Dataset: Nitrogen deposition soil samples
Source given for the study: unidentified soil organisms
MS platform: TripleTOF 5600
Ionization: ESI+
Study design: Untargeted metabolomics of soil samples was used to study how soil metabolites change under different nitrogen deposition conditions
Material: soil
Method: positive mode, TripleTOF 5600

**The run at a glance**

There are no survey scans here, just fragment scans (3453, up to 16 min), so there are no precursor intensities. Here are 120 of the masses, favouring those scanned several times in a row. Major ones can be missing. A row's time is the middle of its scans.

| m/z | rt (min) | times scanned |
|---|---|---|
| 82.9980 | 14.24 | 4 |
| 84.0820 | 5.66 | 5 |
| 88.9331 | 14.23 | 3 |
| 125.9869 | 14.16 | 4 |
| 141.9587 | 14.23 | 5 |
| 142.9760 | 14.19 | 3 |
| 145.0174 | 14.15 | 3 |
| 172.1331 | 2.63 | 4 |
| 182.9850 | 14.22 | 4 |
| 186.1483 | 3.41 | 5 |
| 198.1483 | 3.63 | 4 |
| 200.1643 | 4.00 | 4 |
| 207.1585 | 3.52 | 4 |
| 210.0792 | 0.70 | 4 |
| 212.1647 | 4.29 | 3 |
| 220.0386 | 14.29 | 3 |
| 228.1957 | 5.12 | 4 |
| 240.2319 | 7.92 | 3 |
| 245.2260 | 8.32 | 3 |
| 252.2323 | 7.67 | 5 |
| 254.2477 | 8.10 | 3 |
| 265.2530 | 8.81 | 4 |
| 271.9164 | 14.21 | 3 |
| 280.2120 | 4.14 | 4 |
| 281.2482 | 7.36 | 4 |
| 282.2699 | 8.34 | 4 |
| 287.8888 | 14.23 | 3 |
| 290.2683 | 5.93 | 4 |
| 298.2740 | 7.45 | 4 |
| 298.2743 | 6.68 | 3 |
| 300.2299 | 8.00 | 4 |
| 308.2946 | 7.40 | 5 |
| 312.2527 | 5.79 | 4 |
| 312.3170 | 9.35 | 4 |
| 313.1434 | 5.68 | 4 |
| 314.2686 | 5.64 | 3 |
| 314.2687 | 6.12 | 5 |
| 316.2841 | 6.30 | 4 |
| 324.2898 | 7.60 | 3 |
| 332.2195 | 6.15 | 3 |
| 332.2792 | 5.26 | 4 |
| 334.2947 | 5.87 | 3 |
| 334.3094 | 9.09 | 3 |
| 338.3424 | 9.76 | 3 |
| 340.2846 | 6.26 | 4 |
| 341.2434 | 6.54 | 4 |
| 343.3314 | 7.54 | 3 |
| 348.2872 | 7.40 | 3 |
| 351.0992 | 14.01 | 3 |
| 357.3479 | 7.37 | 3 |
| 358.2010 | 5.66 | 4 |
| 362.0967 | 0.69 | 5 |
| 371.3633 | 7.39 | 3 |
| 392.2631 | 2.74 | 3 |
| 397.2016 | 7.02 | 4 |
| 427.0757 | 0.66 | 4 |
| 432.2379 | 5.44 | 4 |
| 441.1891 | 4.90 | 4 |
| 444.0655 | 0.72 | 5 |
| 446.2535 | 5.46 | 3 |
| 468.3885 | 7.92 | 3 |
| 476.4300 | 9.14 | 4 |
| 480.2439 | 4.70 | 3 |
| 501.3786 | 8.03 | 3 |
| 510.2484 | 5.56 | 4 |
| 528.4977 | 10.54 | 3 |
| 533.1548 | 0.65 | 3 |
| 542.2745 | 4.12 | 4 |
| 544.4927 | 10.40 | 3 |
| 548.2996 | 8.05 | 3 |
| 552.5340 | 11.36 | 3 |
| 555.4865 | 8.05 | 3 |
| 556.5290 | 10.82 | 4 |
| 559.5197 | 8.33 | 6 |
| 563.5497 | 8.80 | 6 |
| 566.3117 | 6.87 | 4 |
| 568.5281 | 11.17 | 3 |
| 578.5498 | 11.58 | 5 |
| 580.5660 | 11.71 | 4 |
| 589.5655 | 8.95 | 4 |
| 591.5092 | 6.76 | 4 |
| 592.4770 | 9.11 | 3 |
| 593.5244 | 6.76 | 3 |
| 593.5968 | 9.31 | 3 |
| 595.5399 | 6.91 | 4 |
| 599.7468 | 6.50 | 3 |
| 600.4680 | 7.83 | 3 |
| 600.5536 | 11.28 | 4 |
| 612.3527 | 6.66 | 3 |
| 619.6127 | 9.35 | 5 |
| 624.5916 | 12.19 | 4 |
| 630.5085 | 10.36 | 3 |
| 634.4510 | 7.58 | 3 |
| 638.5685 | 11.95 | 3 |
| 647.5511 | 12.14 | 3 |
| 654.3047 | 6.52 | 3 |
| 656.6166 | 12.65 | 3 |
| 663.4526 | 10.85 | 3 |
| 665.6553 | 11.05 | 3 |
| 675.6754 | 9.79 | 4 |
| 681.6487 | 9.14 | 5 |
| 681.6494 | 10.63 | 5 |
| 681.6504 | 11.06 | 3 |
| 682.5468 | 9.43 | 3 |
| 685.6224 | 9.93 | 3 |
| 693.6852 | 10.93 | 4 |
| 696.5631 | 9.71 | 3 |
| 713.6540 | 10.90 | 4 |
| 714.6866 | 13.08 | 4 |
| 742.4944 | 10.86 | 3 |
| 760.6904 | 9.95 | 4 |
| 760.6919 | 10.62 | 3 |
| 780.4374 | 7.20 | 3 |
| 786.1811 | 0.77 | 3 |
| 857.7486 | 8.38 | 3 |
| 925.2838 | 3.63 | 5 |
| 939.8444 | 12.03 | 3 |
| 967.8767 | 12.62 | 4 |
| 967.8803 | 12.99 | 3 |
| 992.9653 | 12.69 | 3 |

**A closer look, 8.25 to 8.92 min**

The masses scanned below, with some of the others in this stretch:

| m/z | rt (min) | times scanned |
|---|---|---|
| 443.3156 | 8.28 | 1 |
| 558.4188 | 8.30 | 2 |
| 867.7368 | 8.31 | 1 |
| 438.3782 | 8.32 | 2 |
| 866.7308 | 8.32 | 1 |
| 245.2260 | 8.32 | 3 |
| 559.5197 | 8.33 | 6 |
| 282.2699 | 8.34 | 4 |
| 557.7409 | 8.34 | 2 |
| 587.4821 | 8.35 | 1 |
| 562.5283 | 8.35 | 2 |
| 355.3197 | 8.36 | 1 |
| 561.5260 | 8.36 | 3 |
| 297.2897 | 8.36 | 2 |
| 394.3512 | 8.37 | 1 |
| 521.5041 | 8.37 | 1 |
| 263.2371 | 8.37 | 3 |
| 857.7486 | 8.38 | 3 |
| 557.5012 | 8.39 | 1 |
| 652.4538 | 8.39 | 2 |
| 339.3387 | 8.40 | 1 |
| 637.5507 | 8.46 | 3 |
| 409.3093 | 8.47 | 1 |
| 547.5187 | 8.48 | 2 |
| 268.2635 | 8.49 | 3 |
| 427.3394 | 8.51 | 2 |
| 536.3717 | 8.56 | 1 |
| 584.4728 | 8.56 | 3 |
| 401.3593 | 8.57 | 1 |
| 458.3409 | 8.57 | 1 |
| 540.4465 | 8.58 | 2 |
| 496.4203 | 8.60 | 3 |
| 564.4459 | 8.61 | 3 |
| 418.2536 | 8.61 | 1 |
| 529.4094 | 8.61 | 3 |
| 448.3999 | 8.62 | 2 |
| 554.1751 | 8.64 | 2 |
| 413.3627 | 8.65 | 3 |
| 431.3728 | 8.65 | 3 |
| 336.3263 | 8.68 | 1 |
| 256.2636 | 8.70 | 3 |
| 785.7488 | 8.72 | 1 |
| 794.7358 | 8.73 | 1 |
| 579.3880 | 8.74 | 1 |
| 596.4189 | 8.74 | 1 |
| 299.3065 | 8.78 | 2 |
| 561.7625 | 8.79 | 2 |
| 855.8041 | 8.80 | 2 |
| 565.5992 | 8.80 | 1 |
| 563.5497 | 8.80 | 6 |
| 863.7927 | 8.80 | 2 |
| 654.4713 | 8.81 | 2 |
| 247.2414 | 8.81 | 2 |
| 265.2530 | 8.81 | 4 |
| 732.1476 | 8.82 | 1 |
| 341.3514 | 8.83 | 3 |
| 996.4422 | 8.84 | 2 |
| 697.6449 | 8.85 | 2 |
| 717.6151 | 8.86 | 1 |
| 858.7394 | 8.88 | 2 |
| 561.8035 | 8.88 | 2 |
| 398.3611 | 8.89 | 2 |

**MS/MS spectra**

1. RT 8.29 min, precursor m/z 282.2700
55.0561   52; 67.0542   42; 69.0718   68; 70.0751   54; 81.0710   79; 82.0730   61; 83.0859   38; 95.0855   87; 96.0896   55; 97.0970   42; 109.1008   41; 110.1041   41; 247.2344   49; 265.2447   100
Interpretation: Best ion formula, uncertain: C18H34NO+. What was isolated is the M+2 isotope of that ion.

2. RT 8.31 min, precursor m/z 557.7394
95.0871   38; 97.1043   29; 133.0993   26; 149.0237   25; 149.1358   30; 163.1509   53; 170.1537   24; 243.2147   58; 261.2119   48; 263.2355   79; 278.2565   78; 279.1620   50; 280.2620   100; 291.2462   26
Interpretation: Unassigned.

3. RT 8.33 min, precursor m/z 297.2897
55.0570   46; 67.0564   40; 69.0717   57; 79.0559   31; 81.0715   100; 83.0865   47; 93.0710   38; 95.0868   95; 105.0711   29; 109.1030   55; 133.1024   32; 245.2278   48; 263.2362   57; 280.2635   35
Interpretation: The ion is C18H37N2O+. Another ion of the same compound would help confirm this. Some main peaks are unassigned, so the spectrum may be mixed.

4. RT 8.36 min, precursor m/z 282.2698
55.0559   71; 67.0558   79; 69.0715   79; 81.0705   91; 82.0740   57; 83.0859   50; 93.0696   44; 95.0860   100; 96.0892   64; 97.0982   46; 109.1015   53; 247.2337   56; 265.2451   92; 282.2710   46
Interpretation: The ion is C18H34NO+. What was isolated is the M+2 isotope of that ion.

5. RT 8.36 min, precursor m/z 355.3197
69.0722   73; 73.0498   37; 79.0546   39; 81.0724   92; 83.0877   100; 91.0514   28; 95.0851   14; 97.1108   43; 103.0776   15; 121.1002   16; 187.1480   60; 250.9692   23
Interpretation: Fragments with one fitting formula: 95.0851 C7H11+, 79.0546 C6H7+.

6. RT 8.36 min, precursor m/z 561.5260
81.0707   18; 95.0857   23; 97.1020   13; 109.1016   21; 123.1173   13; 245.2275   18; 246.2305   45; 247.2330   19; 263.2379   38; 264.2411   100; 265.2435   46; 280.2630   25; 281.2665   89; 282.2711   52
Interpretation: Best ion formula, uncertain: C36H67N2O2+. What was isolated is the M+2 isotope of that ion.

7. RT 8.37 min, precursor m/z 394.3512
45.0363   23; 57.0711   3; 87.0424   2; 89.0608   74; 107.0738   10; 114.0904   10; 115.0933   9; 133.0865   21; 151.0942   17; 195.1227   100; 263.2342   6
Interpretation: Tentatively 2-[2-[2-(2-tridecoxyethoxy)ethoxy]ethoxy]ethanol, CCCCCCCCCCCCCOCCOCCOCCOCCO or a related isomer (C21H44O5, [M+NH4]+). This scan alone may not settle the call.
Peak formulas, by exact mass:
195.1227 = C8H19O5+

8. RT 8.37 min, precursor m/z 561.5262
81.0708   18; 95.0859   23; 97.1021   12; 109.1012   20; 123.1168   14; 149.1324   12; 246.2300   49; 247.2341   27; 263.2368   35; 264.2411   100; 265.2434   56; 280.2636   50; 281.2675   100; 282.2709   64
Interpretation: Best ion formula, uncertain: C36H67N2O2+. What was isolated is the M+2 isotope of that ion.

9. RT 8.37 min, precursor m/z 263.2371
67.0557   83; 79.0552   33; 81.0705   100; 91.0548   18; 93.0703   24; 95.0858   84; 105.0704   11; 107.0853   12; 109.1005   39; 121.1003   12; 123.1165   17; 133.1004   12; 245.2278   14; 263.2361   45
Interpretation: The ion is C18H31O+.
Peak formulas, by exact mass:
79.0552 = C6H7+
81.0705 = C6H9+
91.0548 = C7H7+
93.0703 = C7H9+
95.0858 = C7H11+
105.0704 = C8H9+
107.0853 = C8H11+
109.1005 = C8H13+
121.1003 = C9H13+
123.1165 = C9H15+
133.1004 = C10H13+
245.2278 = C18H29+ loss of H2O
263.2361 = C18H31O+ precursor

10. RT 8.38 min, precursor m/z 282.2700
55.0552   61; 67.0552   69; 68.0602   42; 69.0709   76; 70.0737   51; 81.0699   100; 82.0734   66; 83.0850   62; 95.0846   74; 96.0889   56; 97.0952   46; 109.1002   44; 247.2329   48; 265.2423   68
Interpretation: Best ion formula, uncertain: C18H34NO+. What was isolated is the M+2 isotope of that ion.

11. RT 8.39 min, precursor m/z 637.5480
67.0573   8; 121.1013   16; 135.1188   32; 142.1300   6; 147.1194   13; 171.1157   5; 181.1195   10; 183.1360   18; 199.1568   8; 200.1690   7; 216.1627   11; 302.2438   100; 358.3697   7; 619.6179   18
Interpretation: Best ion formula, uncertain: C38H73N2O5+. This scan alone may not settle the call.
Peak formulas, by exact mass:
121.1013 = C9H13+
171.1157 = C13H15+
216.1627 = C14H20N2+•
358.3697 = C22H48NO2+

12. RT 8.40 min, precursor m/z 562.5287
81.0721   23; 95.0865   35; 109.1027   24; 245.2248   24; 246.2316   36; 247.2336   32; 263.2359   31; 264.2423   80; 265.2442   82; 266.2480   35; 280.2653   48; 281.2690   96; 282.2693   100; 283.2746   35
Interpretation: Fragments with one fitting formula: 95.0865 C7H11+.

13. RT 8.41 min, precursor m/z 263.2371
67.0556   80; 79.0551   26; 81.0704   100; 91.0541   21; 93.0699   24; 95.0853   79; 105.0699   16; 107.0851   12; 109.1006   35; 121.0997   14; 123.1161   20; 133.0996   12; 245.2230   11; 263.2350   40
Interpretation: The ion is C18H31O+.
Peak formulas, by exact mass:
79.0551 = C6H7+
81.0704 = C6H9+
91.0541 = C7H7+
93.0699 = C7H9+
95.0853 = C7H11+
105.0699 = C8H9+
107.0851 = C8H11+
109.1006 = C8H13+
123.1161 = C9H15+
263.2350 = C18H31O+ precursor

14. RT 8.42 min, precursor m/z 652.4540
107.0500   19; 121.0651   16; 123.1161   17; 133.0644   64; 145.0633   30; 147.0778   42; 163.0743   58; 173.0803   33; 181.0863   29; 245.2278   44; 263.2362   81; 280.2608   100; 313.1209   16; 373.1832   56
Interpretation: Fragments with one fitting formula: 123.1161 C9H15+, 121.0651 C8H9O+, 107.0500 C7H7O+.

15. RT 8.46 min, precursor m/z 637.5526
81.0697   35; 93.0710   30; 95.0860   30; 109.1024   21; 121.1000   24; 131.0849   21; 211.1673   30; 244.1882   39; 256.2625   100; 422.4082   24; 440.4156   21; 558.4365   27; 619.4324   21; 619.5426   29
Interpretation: Best ion formula, uncertain: C38H73N2O5+. This scan alone may not settle the call.

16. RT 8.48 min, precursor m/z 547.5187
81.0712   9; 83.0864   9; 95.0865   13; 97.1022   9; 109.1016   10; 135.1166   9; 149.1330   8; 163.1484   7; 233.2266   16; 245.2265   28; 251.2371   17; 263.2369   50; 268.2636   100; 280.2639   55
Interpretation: Formula candidates: C35H67N2O2+ 0.59. Assuming C35H67N2O2+: fragment formulas: 280.2639 C18H34NO+, 268.2636 C17H34NO+, 263.2369 C18H31O+, 251.2371 C17H31O+, 245.2265 C18H29+, 233.2266 C17H29+, 163.1484 C12H19+, 149.1330 C11H17+, 135.1166 C10H15+, 109.1016 C8H13+, 95.0865 C7H11+, 83.0864 C6H11+.

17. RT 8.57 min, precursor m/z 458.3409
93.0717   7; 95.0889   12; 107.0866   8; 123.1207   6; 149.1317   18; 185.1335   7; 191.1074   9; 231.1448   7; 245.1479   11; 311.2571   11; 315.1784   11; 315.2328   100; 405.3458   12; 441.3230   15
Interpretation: Formula candidates: C25H49NO4P+ 0.15. Fragments with one fitting formula: 149.1317 C11H17+.

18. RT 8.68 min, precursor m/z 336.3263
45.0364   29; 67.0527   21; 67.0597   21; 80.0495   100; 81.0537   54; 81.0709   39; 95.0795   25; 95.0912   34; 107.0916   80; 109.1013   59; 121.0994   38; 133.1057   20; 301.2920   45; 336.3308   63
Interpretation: Best ion formula, uncertain: C22H42NO+.

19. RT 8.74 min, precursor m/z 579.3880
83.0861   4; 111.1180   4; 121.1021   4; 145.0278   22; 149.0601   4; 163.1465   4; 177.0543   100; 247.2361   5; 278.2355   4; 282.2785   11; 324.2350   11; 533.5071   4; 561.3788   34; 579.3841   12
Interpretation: C33H55O8+; most likely C33H54O8 as [M+H]+. No structure assigned.
Chance of each structure for C33H54O8 [M+H]+:
COc1cc(C=CC(=O)OCCCCCCCCCCCCCCCCCCCC(=O)OCC(O)CO)ccc1O (in silico) (20%)
other (80%)
Peak formulas, by exact mass:
145.0278 = C9H5O2+
177.0543 = C10H9O3+
561.3788 = C33H53O7+ loss of H2O
579.3841 = C33H55O8+ precursor

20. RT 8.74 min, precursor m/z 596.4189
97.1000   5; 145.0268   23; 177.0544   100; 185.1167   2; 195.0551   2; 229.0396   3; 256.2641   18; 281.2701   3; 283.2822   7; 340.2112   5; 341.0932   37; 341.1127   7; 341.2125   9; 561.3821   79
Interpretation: Elutes with scan 19, and together they fit one molecule, C33H54O8, as [M+H]+ there and [M+NH4]+ here. That would make the ion C33H58NO8+.

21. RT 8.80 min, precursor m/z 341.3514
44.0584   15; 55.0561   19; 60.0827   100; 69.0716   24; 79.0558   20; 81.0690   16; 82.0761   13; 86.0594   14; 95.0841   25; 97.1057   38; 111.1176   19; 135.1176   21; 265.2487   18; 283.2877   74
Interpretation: The ion is C21H45N2O+. This scan alone may not settle the call.

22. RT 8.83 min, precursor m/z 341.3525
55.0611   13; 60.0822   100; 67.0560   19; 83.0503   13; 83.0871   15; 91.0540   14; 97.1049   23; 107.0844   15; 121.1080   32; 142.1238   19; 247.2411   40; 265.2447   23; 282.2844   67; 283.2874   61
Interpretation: Best ion formula, uncertain: C21H45N2O+.

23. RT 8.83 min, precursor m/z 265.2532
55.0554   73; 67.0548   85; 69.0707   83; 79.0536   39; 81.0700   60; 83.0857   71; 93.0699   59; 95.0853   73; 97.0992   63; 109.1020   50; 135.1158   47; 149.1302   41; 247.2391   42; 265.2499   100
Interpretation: Formula candidates: C18H33O+ 0.91. Assuming C18H33O+: assigned ions: 135.1158 C10H15+, 109.1020 C8H13+, 95.0853 C7H11+, 93.0699 C7H9+, 83.0857 C6H11+, 81.0700 C6H9+, 79.0536 C6H7+, 69.0707 C5H9+, 67.0548 C5H7+.

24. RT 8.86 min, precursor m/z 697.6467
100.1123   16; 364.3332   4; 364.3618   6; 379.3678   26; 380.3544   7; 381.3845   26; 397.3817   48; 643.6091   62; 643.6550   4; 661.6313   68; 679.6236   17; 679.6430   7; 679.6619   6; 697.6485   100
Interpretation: Likely inorganic or metal-containing ion.

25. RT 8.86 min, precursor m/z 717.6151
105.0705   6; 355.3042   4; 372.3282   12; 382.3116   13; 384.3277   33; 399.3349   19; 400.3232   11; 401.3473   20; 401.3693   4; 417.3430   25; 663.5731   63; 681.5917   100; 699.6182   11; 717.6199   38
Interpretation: C44H81N2O5+; most likely C44H80N2O5 as [M+H]+. No structure assigned.
Peak formulas, by exact mass:
105.0705 = C8H9+
372.3282 = C25H42NO+
382.3116 = C26H40NO+
384.3277 = C26H42NO+
399.3349 = C26H43N2O+
400.3232 = C26H42NO2+
681.5917 = C44H77N2O3+ loss of 2 H2O
717.6199 = C44H81N2O5+ precursor

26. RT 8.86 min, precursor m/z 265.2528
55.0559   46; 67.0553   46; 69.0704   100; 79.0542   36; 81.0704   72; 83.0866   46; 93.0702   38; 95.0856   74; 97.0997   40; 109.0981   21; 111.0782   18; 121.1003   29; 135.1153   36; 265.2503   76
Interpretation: Formula candidates: C18H33O+ 0.77. Assuming C18H33O+: peaks explained: 121.1003 C9H13+, 95.0856 C7H11+, 93.0702 C7H9+, 83.0866 C6H11+, 81.0704 C6H9+, 79.0542 C6H7+, 69.0704 C5H9+.

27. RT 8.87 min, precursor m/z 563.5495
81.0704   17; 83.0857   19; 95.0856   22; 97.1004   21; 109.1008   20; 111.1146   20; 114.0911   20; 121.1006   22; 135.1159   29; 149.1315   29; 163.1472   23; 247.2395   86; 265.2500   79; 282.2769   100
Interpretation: The ion is C36H71N2O2+.
Peak formulas, by exact mass:
81.0704 = C6H9+
83.0857 = C6H11+
95.0856 = C7H11+
97.1004 = C7H13+
109.1008 = C8H13+
114.0911 = C6H12NO+
121.1006 = C9H13+
135.1159 = C10H15+
149.1315 = C11H17+
163.1472 = C12H19+
247.2395 = C13H31N2O2+

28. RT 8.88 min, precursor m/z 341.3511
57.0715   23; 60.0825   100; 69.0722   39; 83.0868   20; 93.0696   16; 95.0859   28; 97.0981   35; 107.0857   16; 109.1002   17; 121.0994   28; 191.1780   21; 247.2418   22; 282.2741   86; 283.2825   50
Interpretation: C21H45N2O+; most likely C21H45N2O as [M]+. No structure assigned. Some main peaks are unassigned, so the spectrum may be mixed.

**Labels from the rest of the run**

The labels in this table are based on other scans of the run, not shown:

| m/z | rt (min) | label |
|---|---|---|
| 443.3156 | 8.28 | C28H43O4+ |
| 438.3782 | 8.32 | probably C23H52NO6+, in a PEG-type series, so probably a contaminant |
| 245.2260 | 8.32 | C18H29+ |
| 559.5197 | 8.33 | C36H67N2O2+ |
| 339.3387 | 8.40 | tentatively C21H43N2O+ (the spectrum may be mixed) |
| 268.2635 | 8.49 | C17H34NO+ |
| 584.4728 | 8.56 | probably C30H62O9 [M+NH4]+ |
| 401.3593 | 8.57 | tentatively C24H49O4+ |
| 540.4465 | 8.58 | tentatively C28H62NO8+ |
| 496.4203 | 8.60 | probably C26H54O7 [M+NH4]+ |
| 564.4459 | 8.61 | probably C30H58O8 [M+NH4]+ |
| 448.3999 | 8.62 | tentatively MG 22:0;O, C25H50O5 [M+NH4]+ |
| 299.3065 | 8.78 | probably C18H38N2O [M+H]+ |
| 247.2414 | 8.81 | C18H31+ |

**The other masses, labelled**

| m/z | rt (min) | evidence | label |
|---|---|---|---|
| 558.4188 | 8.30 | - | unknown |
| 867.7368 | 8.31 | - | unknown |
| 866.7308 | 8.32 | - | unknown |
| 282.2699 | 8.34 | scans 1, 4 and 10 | perhaps an isotope peak of C18H34NO+ |
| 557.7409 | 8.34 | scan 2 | unknown |
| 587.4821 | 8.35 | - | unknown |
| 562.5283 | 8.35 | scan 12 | unknown |
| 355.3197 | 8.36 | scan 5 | unknown |
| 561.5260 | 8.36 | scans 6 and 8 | perhaps an isotope peak of C36H67N2O2+ |
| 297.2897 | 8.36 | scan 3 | probably C18H37N2O+ (the spectrum may be mixed) |
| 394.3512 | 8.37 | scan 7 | tentatively 2-[2-[2-(2-tridecoxyethoxy)ethoxy]ethoxy]ethanol or an isomer, C21H44O5 [M+NH4]+, usually a lab contaminant |
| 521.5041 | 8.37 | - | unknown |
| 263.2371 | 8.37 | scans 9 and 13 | C18H31O+ |
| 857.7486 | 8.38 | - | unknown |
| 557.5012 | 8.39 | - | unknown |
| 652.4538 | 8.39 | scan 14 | unknown |
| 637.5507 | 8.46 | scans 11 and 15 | tentatively C38H73N2O5+ |
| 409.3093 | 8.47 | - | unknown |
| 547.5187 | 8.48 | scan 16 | unknown |
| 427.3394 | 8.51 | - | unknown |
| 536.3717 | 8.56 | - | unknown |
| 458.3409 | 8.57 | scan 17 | unknown |
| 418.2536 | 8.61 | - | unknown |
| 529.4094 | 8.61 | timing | probably [M+H-H2O]+ of the molecule that gives 564.4459 (C30H58O8) |
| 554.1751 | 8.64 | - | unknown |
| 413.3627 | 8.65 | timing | probably [M+H-H2O]+ of the molecule that gives 448.3999 (tentatively MG 22:0;O) |
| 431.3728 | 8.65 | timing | probably [M+H]+ of the molecule that gives 448.3999 (tentatively MG 22:0;O) |
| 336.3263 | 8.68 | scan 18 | tentatively C22H42NO+ |
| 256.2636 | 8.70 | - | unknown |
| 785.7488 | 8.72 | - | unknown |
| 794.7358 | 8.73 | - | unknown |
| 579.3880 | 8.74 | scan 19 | probably C33H54O8 [M+H]+ |
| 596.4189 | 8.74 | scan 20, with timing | probably [M+NH4]+ of the molecule that gives 579.3880 (C33H54O8) |
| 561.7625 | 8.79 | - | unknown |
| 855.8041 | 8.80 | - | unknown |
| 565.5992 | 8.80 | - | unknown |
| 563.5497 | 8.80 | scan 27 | C36H71N2O2+ |
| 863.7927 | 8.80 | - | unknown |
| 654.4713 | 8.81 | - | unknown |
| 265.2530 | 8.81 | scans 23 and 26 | unknown |
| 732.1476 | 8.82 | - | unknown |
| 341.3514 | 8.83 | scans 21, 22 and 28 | probably C21H45N2O [M]+ (the spectrum may be mixed) |
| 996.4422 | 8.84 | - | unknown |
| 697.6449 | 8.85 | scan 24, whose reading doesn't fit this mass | unknown |
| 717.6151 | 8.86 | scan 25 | probably C44H80N2O5 [M+H]+ |
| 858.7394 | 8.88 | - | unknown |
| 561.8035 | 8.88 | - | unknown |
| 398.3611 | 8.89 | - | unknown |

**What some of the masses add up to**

- At 8.61 min, 2 masses probably come from one molecule, C30H58O8: 564.4459 [M+NH4]+ and 529.4094 [M+H-H2O]+.
- At 8.62 min, 3 masses probably come from one molecule, tentatively MG 22:0;O (C25H50O5): 448.3999 [M+NH4]+, 431.3728 [M+H]+ and 413.3627 [M+H-H2O]+.
- At 8.74 min, 2 masses probably come from one molecule, C33H54O8: 579.3880 [M+H]+ and 596.4189 [M+NH4]+.